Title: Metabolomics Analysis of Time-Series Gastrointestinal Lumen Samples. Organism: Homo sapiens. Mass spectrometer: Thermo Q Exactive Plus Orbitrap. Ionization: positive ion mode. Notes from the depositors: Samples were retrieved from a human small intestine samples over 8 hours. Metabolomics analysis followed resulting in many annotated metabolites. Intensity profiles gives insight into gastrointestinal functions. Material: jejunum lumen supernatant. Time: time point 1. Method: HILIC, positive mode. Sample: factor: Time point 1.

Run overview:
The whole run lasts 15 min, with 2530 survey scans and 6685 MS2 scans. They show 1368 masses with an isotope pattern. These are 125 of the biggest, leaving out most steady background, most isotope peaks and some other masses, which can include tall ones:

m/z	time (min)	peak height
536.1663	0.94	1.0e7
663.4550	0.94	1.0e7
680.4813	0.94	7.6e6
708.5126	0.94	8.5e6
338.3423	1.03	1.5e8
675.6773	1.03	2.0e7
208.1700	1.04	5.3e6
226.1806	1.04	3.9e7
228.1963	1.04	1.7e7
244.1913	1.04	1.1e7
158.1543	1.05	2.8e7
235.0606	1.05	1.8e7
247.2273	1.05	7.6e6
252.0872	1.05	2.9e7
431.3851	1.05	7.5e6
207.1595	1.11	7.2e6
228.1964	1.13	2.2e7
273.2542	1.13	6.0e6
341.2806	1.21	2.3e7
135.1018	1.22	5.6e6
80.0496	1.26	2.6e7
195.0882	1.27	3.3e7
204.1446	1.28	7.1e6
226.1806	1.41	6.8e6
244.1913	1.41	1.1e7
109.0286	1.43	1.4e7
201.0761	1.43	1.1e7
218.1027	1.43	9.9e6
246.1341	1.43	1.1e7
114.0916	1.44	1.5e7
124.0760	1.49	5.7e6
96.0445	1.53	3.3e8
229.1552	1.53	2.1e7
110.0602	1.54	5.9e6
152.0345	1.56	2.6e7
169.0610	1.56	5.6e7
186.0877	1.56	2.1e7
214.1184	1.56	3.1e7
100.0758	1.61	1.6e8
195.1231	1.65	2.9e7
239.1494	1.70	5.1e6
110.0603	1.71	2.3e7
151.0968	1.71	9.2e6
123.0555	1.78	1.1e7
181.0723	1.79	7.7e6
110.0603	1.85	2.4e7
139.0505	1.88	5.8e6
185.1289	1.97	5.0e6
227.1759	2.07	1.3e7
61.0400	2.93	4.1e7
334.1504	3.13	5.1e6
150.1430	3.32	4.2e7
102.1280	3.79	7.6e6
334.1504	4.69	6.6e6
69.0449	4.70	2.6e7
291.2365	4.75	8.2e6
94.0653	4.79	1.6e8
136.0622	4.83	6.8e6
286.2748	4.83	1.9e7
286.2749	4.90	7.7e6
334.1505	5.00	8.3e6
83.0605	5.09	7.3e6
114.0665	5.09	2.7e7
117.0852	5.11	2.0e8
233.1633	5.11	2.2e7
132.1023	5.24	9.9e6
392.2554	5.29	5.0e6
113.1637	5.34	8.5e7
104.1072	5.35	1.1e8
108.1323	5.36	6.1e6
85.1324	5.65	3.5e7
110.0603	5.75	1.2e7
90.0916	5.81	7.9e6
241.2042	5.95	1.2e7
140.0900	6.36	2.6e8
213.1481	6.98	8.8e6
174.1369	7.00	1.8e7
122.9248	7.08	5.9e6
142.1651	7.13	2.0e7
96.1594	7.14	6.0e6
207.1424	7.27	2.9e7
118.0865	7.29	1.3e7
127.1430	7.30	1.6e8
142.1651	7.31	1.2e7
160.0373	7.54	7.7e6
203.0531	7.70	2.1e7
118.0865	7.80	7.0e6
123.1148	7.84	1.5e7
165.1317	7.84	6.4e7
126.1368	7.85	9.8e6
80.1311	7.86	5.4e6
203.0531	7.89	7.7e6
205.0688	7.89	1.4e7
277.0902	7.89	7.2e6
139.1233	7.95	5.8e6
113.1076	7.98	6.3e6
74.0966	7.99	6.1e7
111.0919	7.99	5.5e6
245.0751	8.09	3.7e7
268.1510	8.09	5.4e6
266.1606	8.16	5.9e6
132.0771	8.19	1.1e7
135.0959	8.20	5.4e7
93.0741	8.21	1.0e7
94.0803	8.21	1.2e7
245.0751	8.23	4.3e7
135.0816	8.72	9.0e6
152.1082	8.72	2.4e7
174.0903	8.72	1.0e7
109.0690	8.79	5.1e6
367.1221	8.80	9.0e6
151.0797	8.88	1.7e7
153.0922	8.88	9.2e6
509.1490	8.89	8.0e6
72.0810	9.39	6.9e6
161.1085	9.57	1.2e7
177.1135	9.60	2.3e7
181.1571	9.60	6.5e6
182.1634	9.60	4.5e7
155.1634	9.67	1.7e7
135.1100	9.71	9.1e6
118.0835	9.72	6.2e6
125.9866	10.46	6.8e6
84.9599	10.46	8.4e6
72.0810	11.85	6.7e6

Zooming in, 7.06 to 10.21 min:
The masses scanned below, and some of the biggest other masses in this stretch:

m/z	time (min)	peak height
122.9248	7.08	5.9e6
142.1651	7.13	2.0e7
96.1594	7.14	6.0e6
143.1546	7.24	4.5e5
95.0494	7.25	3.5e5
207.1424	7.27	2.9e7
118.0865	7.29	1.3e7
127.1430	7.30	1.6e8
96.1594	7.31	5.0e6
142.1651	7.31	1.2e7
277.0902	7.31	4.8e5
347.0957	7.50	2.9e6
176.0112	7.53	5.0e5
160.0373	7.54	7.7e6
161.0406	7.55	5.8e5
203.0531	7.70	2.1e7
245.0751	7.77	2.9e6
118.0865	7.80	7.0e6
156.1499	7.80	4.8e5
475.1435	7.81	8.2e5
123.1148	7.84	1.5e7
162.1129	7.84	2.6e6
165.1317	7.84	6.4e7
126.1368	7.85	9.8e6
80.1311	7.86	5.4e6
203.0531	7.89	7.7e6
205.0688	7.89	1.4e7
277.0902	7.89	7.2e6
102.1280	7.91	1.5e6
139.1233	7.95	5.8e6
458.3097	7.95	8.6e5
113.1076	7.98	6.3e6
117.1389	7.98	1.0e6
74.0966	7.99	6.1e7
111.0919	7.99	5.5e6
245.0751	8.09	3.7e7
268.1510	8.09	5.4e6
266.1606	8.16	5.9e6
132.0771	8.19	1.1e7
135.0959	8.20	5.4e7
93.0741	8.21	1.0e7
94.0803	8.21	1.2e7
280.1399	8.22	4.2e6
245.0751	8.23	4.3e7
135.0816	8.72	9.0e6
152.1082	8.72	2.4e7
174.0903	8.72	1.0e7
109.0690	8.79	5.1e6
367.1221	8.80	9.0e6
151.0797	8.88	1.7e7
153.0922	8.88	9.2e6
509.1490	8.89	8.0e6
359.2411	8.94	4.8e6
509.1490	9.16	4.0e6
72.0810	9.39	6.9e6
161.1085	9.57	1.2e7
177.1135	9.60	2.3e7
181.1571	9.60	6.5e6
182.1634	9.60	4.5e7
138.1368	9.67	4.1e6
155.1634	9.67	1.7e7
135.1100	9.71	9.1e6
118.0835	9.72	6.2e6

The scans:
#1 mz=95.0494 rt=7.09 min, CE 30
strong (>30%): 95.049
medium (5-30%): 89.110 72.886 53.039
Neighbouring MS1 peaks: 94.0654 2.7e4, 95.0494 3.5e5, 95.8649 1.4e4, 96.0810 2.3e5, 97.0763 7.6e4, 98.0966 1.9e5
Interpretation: Ion formula probably C6H7O+.

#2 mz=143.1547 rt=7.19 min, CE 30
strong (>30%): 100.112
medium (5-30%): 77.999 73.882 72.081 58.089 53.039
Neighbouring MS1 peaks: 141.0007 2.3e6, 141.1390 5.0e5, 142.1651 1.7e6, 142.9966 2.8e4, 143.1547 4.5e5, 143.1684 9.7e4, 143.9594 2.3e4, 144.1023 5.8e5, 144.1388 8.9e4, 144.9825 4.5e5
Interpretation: C8H19N2+; most likely C8H18N2 as [M+H]+. No structure assigned. (p = 0.88).
Assigned peaks:
- 100.112 C6H14N+ (loss of C2H5N)
- 72.081 C4H10N+ (loss of C4H9N)
- 53.039 C4H5+

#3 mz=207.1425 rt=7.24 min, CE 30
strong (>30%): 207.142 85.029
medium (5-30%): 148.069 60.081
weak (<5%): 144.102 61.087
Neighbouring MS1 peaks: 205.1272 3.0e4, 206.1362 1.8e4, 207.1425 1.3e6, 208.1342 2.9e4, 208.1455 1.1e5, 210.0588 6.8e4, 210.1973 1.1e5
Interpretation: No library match. Formula: undetermined. Precursor loses C3H9N to 148.069.

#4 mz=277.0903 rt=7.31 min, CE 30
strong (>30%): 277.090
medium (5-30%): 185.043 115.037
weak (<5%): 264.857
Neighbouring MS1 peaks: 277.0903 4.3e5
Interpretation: C9H18NaO8+; most likely C9H18O8 as [M+Na]+. No structure assigned. (p = 0.78).
Assigned peaks:
- 277.090 precursor
- 185.043 C6H10NaO5+ (loss of C3H8O3)
- 115.037 C3H8NaO3+
Chance of each structure for C9H18O8 [M+Na]+:
- OCC(O)COC1OC(CO)C(O)C(O)C1O 0.41
- 2-(alpha-galactosyl)glycerol, OCC(CO)OC1OC(CO)C(O)C(O)C1O 0.20
- 1-O-glyceryl beta-galactofuranoside, OCC(O)COC1OC(C(O)CO)C(O)C1O 0.06
- something else 0.33

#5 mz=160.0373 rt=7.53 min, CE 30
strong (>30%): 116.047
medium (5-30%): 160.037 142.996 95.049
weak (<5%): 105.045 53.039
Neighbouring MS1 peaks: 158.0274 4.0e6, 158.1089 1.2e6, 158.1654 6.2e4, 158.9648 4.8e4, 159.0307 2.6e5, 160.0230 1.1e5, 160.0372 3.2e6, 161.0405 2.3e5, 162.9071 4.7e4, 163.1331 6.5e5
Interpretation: Likely phenylcarbamic acid, O=C(O)Nc1ccccc1 (C7H7NO2, [M+Na]+). (p = 0.72).
Assigned peaks:
- 160.037 precursor
- 116.047 C6H7NNa+ (loss of CO2)
- 95.049 C6H7O+ (loss of CNNaO)
Chance of each structure for C7H7NO2 [M+Na]+:
- phenylcarbamic acid, O=C(O)Nc1ccccc1 0.72
- something else 0.28

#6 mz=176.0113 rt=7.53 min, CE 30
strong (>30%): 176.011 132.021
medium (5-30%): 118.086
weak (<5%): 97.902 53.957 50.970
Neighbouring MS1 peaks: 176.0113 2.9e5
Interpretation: Elutes with scan 5, and the two masses fit one molecule, C7H7NO2, as [M+Na]+ there and [M+K]+ here. That would make the ion C7H7KNO2+.
Assigned peaks:
- 176.011 precursor
- 132.021 C6H7KN+ (loss of CO2)

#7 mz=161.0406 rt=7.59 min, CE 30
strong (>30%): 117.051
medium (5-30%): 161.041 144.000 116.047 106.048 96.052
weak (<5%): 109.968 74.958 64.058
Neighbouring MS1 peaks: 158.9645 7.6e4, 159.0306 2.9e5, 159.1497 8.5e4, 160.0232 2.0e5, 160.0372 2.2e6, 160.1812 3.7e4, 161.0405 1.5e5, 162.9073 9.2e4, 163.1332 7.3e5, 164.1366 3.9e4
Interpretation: Composition C7H7NNaO2+; not identified further. What was isolated is the M+1 isotope of that ion.

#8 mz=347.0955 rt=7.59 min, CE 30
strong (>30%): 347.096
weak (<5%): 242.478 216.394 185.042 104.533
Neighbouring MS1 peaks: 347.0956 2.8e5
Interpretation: Composition C12H20NaO10+; not identified further. A better scan would help confirm this. (p = 0.97).
Assigned peaks:
- 347.096 precursor
- 185.042 C6H10NaO5+

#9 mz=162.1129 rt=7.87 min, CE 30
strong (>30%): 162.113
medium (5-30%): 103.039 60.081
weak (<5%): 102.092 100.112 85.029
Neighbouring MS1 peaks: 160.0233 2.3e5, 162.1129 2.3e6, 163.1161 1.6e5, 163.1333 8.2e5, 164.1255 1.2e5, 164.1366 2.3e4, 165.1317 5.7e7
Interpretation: Composition C7H16NO3+; not identified further. (p = 1.00).
Assigned peaks:
- 162.113 precursor
- 103.039 C4H7O3+ (loss of C3H9N)
- 102.092 C5H12NO+ (loss of C2H4O2)
- 100.112 C6H14N+ (loss of CH2O3)
- 85.029 C4H5O2+
- 60.081 C3H10N+

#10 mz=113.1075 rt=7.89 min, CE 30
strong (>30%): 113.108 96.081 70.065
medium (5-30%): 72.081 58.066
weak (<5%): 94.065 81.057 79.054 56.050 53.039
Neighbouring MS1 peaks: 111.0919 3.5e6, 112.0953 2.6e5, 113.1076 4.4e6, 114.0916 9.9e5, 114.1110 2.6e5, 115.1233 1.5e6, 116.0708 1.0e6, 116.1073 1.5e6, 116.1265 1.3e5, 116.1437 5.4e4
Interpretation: Composition C6H13N2+; not identified further. (p = 1.00).
Assigned peaks:
- 113.108 precursor
- 96.081 C6H10N+ (loss of NH3)
- 72.081 C4H10N+ (loss of C2H3N)
- 70.065 C4H8N+ (loss of C2H5N)
- 58.066 C3H8N+ (loss of C3H5N)
- 56.050 C3H6N+ (loss of C3H7N)

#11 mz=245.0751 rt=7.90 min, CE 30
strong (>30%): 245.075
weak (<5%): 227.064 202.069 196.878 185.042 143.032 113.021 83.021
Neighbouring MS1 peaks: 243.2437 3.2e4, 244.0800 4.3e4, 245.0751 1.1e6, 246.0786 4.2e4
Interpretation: C7H14N2NaO6+; most likely C7H14N2O6 as [M+Na]+. No structure assigned. (p = 0.98).
Assigned peaks:
- 245.075 precursor
- 227.064 C7H12N2NaO5+ (loss of H2O)
- 202.069 C6H13NNaO5+ (loss of HNCO)
- 185.042 C6H10NaO5+ (loss of CH4N2O)
- 143.032 C4H8NaO4+
- 113.021 C3H6NaO3+
Chance of each structure for C7H14N2O6 [M+Na]+:
- NC(=O)NC1OC(CO)C(O)C(O)C1O 0.39
- NC(=O)NC1OC(C(O)CO)C(O)C1O (in silico) 0.06
- something else 0.55

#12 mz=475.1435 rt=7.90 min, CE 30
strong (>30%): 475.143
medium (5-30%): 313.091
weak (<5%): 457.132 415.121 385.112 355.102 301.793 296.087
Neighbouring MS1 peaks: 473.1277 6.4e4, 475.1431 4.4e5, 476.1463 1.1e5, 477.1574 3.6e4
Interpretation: Ion formula probably C18H28NaO13+. (p = 0.81).
Assigned peaks:
- 475.143 precursor
- 457.132 C18H26NaO12+ (loss of H2O)
- 415.121 C16H24NaO11+ (loss of C2H4O2)
- 385.112 C15H22NaO10+ (loss of C3H6O3)
- 313.091 C12H18NaO8+

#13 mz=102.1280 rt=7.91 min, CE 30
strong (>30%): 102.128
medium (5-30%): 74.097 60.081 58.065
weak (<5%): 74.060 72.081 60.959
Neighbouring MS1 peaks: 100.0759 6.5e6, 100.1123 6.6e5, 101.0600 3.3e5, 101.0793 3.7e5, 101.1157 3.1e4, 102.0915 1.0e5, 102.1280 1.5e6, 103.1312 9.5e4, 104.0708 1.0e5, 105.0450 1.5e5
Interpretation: Composition C6H16N+; not identified further. (p = 1.00).
Assigned peaks:
- 102.128 precursor
- 74.097 C4H12N+ (loss of C2H4)
- 72.081 C4H10N+ (loss of C2H6)
- 60.081 C3H10N+ (loss of C3H6)
- 58.065 C3H8N+ (loss of C3H8)

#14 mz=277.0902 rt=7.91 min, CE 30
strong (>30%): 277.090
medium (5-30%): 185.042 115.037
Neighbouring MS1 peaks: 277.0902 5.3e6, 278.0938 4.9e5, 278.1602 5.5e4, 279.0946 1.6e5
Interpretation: C9H18NaO8+; most likely C9H18O8 as [M+Na]+. No structure assigned. (p = 1.00).
Assigned peaks:
- 277.090 precursor
- 185.042 C6H10NaO5+ (loss of C3H8O3)
- 115.037 C3H8NaO3+
Chance of each structure for C9H18O8 [M+Na]+:
- OCC(O)COC1OC(CO)C(O)C(O)C1O 0.43
- 2-(alpha-galactosyl)glycerol, OCC(CO)OC1OC(CO)C(O)C(O)C1O 0.29
- something else 0.28

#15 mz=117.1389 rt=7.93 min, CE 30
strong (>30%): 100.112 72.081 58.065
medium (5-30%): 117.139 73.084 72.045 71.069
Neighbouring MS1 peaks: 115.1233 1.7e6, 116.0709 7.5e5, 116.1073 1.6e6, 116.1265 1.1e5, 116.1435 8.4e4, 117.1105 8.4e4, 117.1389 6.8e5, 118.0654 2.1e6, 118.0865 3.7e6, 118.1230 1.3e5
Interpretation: C6H17N2+; most likely C6H16N2 as [M+H]+. No structure assigned. (p = 0.98).
Assigned peaks:
- 117.139 precursor
- 100.112 C6H14N+ (loss of NH3)
- 72.081 C4H10N+ (loss of C2H7N)
- 58.065 C3H8N+ (loss of C3H9N)

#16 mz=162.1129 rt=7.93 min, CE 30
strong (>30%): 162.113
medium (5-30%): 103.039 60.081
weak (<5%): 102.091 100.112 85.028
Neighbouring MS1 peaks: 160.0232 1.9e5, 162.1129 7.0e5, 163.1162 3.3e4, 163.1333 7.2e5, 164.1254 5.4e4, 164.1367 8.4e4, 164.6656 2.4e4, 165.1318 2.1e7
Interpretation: Composition C7H16NO3+; not identified further. (p = 1.00).
Assigned peaks:
- 162.113 precursor
- 103.039 C4H7O3+ (loss of C3H9N)
- 102.091 C5H12NO+ (loss of C2H4O2)
- 100.112 C6H14N+ (loss of CH2O3)
- 85.028 C4H5O2+
- 60.081 C3H10N+

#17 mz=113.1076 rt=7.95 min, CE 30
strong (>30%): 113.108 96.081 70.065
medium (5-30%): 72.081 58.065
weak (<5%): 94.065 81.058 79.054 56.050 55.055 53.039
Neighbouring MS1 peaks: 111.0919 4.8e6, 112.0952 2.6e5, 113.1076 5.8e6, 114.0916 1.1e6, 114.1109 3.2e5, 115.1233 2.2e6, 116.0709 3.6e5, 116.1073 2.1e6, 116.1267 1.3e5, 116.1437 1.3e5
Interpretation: Composition C6H13N2+; not identified further. (p = 1.00).
Assigned peaks:
- 113.108 precursor
- 96.081 C6H10N+ (loss of NH3)
- 72.081 C4H10N+ (loss of C2H3N)
- 70.065 C4H8N+ (loss of C2H5N)
- 58.065 C3H8N+ (loss of C3H5N)
- 56.050 C3H6N+ (loss of C3H7N)

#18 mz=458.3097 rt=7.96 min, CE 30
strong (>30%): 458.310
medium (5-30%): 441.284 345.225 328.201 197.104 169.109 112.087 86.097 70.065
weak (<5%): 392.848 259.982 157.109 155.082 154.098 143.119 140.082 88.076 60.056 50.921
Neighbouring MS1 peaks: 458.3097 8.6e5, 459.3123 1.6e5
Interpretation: C20H40N7O5+; most likely C20H39N7O5 as [M+H]+. No structure assigned. (p = 0.90).
Assigned peaks:
- 458.310 precursor
- 441.284 C20H37N6O5+ (loss of NH3)
- 345.225 C14H29N6O4+
- 197.104 C8H13N4O2+
- 169.109 C7H13N4O+
- 157.109 C6H13N4O+
- 155.082 C7H11N2O2+
- 154.098 C7H12N3O+
- 143.119 C7H15N2O+
- 140.082 C6H10N3O+
- 112.087 C5H10N3+
- 88.076 C4H10NO+
- 86.097 C5H12N+
- 70.065 C4H8N+

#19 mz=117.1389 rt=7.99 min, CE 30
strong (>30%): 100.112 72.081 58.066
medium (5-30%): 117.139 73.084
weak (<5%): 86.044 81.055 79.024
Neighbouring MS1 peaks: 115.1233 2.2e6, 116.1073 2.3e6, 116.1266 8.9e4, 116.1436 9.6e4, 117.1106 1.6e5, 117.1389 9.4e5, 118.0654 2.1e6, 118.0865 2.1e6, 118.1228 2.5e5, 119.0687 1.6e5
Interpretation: C6H17N2+; most likely C6H16N2 as [M+H]+. No structure assigned. (p = 0.98). Class: Organonitrogen compounds.
Assigned peaks:
- 117.139 precursor
- 100.112 C6H14N+ (loss of NH3)
- 72.081 C4H10N+ (loss of C2H7N)
- 58.066 C3H8N+ (loss of C3H9N)

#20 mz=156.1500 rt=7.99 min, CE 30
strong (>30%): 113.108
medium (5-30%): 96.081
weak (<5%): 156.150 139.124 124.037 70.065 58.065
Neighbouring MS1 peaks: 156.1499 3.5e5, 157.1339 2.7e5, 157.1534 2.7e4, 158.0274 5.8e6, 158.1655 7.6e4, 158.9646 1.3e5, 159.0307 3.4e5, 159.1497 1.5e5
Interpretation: C8H18N3+; most likely C8H17N3 as [M+H]+. No structure assigned. (p = 0.88).
Assigned peaks:
- 156.150 precursor
- 113.108 C6H13N2+ (loss of C2H5N)
- 96.081 C6H10N+ (loss of C2H8N2)
- 70.065 C4H8N+ (loss of C4H10N2)
Chance of each structure for C8H17N3 [M+H]+:
- 1-[2-(aziridin-1-yl)ethyl]piperazine, C1CN(CCN2CC2)CCN1 0.10
- something else 0.90

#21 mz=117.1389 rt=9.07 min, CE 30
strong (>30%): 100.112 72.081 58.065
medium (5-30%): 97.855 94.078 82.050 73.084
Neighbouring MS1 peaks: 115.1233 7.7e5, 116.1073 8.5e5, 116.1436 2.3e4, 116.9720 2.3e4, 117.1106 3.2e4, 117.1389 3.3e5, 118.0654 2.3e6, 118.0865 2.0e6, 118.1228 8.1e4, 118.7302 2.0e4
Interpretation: C6H17N2+; most likely C6H16N2 as [M+H]+. No structure assigned. (p = 0.98). Class: Organonitrogen compounds.
Assigned peaks:
- 100.112 C6H14N+ (loss of NH3)
- 72.081 C4H10N+ (loss of C2H7N)
- 58.065 C3H8N+ (loss of C3H9N)

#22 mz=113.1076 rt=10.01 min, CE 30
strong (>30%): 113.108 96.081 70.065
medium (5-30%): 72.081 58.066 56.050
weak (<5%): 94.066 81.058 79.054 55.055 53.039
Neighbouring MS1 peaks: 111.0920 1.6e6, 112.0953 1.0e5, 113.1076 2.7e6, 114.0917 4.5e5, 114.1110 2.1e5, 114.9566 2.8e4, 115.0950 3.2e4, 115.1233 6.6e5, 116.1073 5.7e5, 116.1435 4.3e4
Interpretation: Composition C6H13N2+; not identified further. (p = 1.00).
Assigned peaks:
- 113.108 precursor
- 96.081 C6H10N+ (loss of NH3)
- 72.081 C4H10N+ (loss of C2H3N)
- 70.065 C4H8N+ (loss of C2H5N)
- 58.066 C3H8N+ (loss of C3H5N)
- 56.050 C3H6N+ (loss of C3H7N)

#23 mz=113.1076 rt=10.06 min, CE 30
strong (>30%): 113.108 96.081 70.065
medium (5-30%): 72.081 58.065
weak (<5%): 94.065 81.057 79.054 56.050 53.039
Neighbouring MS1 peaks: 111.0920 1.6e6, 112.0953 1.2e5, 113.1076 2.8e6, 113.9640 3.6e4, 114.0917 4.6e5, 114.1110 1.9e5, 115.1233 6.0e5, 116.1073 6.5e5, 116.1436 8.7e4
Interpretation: Composition C6H13N2+; not identified further. (p = 1.00).
Assigned peaks:
- 113.108 precursor
- 96.081 C6H10N+ (loss of NH3)
- 72.081 C4H10N+ (loss of C2H3N)
- 70.065 C4H8N+ (loss of C2H5N)
- 58.065 C3H8N+ (loss of C3H5N)
- 56.050 C3H6N+ (loss of C3H7N)

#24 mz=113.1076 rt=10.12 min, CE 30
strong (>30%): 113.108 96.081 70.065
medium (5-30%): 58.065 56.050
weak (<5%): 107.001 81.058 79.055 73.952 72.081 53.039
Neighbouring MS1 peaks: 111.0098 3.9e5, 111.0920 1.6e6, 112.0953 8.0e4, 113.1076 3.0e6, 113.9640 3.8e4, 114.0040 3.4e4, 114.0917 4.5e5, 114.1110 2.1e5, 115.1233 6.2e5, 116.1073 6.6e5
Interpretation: Composition C6H13N2+; not identified further. (p = 1.00).
Assigned peaks:
- 113.108 precursor
- 96.081 C6H10N+ (loss of NH3)
- 72.081 C4H10N+ (loss of C2H3N)
- 70.065 C4H8N+ (loss of C2H5N)
- 58.065 C3H8N+ (loss of C3H5N)
- 56.050 C3H6N+ (loss of C3H7N)

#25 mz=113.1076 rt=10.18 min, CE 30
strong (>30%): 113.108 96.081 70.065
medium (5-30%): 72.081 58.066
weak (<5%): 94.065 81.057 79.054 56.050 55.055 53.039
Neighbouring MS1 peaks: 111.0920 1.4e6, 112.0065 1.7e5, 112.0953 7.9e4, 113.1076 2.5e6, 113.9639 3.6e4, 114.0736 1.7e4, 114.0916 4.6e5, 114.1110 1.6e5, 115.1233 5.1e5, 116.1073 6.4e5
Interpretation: Composition C6H13N2+; not identified further. (p = 1.00).
Assigned peaks:
- 113.108 precursor
- 96.081 C6H10N+ (loss of NH3)
- 72.081 C4H10N+ (loss of C2H3N)
- 70.065 C4H8N+ (loss of C2H5N)
- 58.066 C3H8N+ (loss of C3H5N)
- 56.050 C3H6N+ (loss of C3H7N)

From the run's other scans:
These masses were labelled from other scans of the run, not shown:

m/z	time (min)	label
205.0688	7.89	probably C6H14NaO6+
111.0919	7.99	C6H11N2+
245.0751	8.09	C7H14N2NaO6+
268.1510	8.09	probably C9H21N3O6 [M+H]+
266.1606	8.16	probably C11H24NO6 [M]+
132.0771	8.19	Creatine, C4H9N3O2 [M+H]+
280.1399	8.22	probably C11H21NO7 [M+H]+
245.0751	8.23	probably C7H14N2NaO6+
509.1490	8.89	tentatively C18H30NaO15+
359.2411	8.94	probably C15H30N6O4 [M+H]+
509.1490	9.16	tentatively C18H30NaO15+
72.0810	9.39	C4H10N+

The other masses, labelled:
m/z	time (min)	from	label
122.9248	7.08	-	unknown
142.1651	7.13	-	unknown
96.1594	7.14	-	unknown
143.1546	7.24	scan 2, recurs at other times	probably C8H18N2 [M+H]+ (perhaps background, or a peak's tail)
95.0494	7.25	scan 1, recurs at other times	tentatively C6H7O+ (perhaps background, or a peak's tail)
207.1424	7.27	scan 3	unknown
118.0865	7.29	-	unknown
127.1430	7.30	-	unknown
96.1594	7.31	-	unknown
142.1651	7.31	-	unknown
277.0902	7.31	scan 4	probably C9H18O8 [M+Na]+
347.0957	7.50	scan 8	probably C12H20NaO10+
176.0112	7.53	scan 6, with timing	probably [M+K]+ of the molecule that gives 160.0373 (likely phenylcarbamic acid)
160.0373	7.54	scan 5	likely phenylcarbamic acid, C7H7NO2 [M+Na]+
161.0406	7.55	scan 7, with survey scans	probably an isotope peak of 160.0373
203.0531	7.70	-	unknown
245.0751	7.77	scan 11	probably C7H14N2O6 [M+Na]+
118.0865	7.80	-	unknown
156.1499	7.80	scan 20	probably C8H17N3 [M+H]+
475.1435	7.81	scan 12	tentatively C18H28NaO13+
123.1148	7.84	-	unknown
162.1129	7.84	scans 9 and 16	C7H16NO3+
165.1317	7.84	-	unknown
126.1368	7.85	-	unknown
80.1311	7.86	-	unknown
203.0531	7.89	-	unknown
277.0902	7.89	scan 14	probably C9H18O8 [M+Na]+
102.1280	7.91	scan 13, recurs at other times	C6H16N+ (perhaps background, or a peak's tail)
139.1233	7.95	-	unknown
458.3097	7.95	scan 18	probably C20H39N7O5 [M+H]+
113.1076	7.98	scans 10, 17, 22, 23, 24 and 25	C6H13N2+
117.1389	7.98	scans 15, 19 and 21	probably C6H16N2 [M+H]+
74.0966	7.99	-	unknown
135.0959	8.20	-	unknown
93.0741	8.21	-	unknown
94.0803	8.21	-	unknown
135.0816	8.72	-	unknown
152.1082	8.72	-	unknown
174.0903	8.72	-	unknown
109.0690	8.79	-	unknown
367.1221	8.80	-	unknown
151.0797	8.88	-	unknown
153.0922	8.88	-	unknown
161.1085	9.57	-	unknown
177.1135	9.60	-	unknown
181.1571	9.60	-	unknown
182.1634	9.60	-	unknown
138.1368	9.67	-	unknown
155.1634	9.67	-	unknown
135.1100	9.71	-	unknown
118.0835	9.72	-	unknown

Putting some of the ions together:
- At 7.54 min, 2 masses probably come from one molecule, likely phenylcarbamic acid (C7H7NO2): 160.0373 [M+Na]+ and 176.0112 [M+K]+.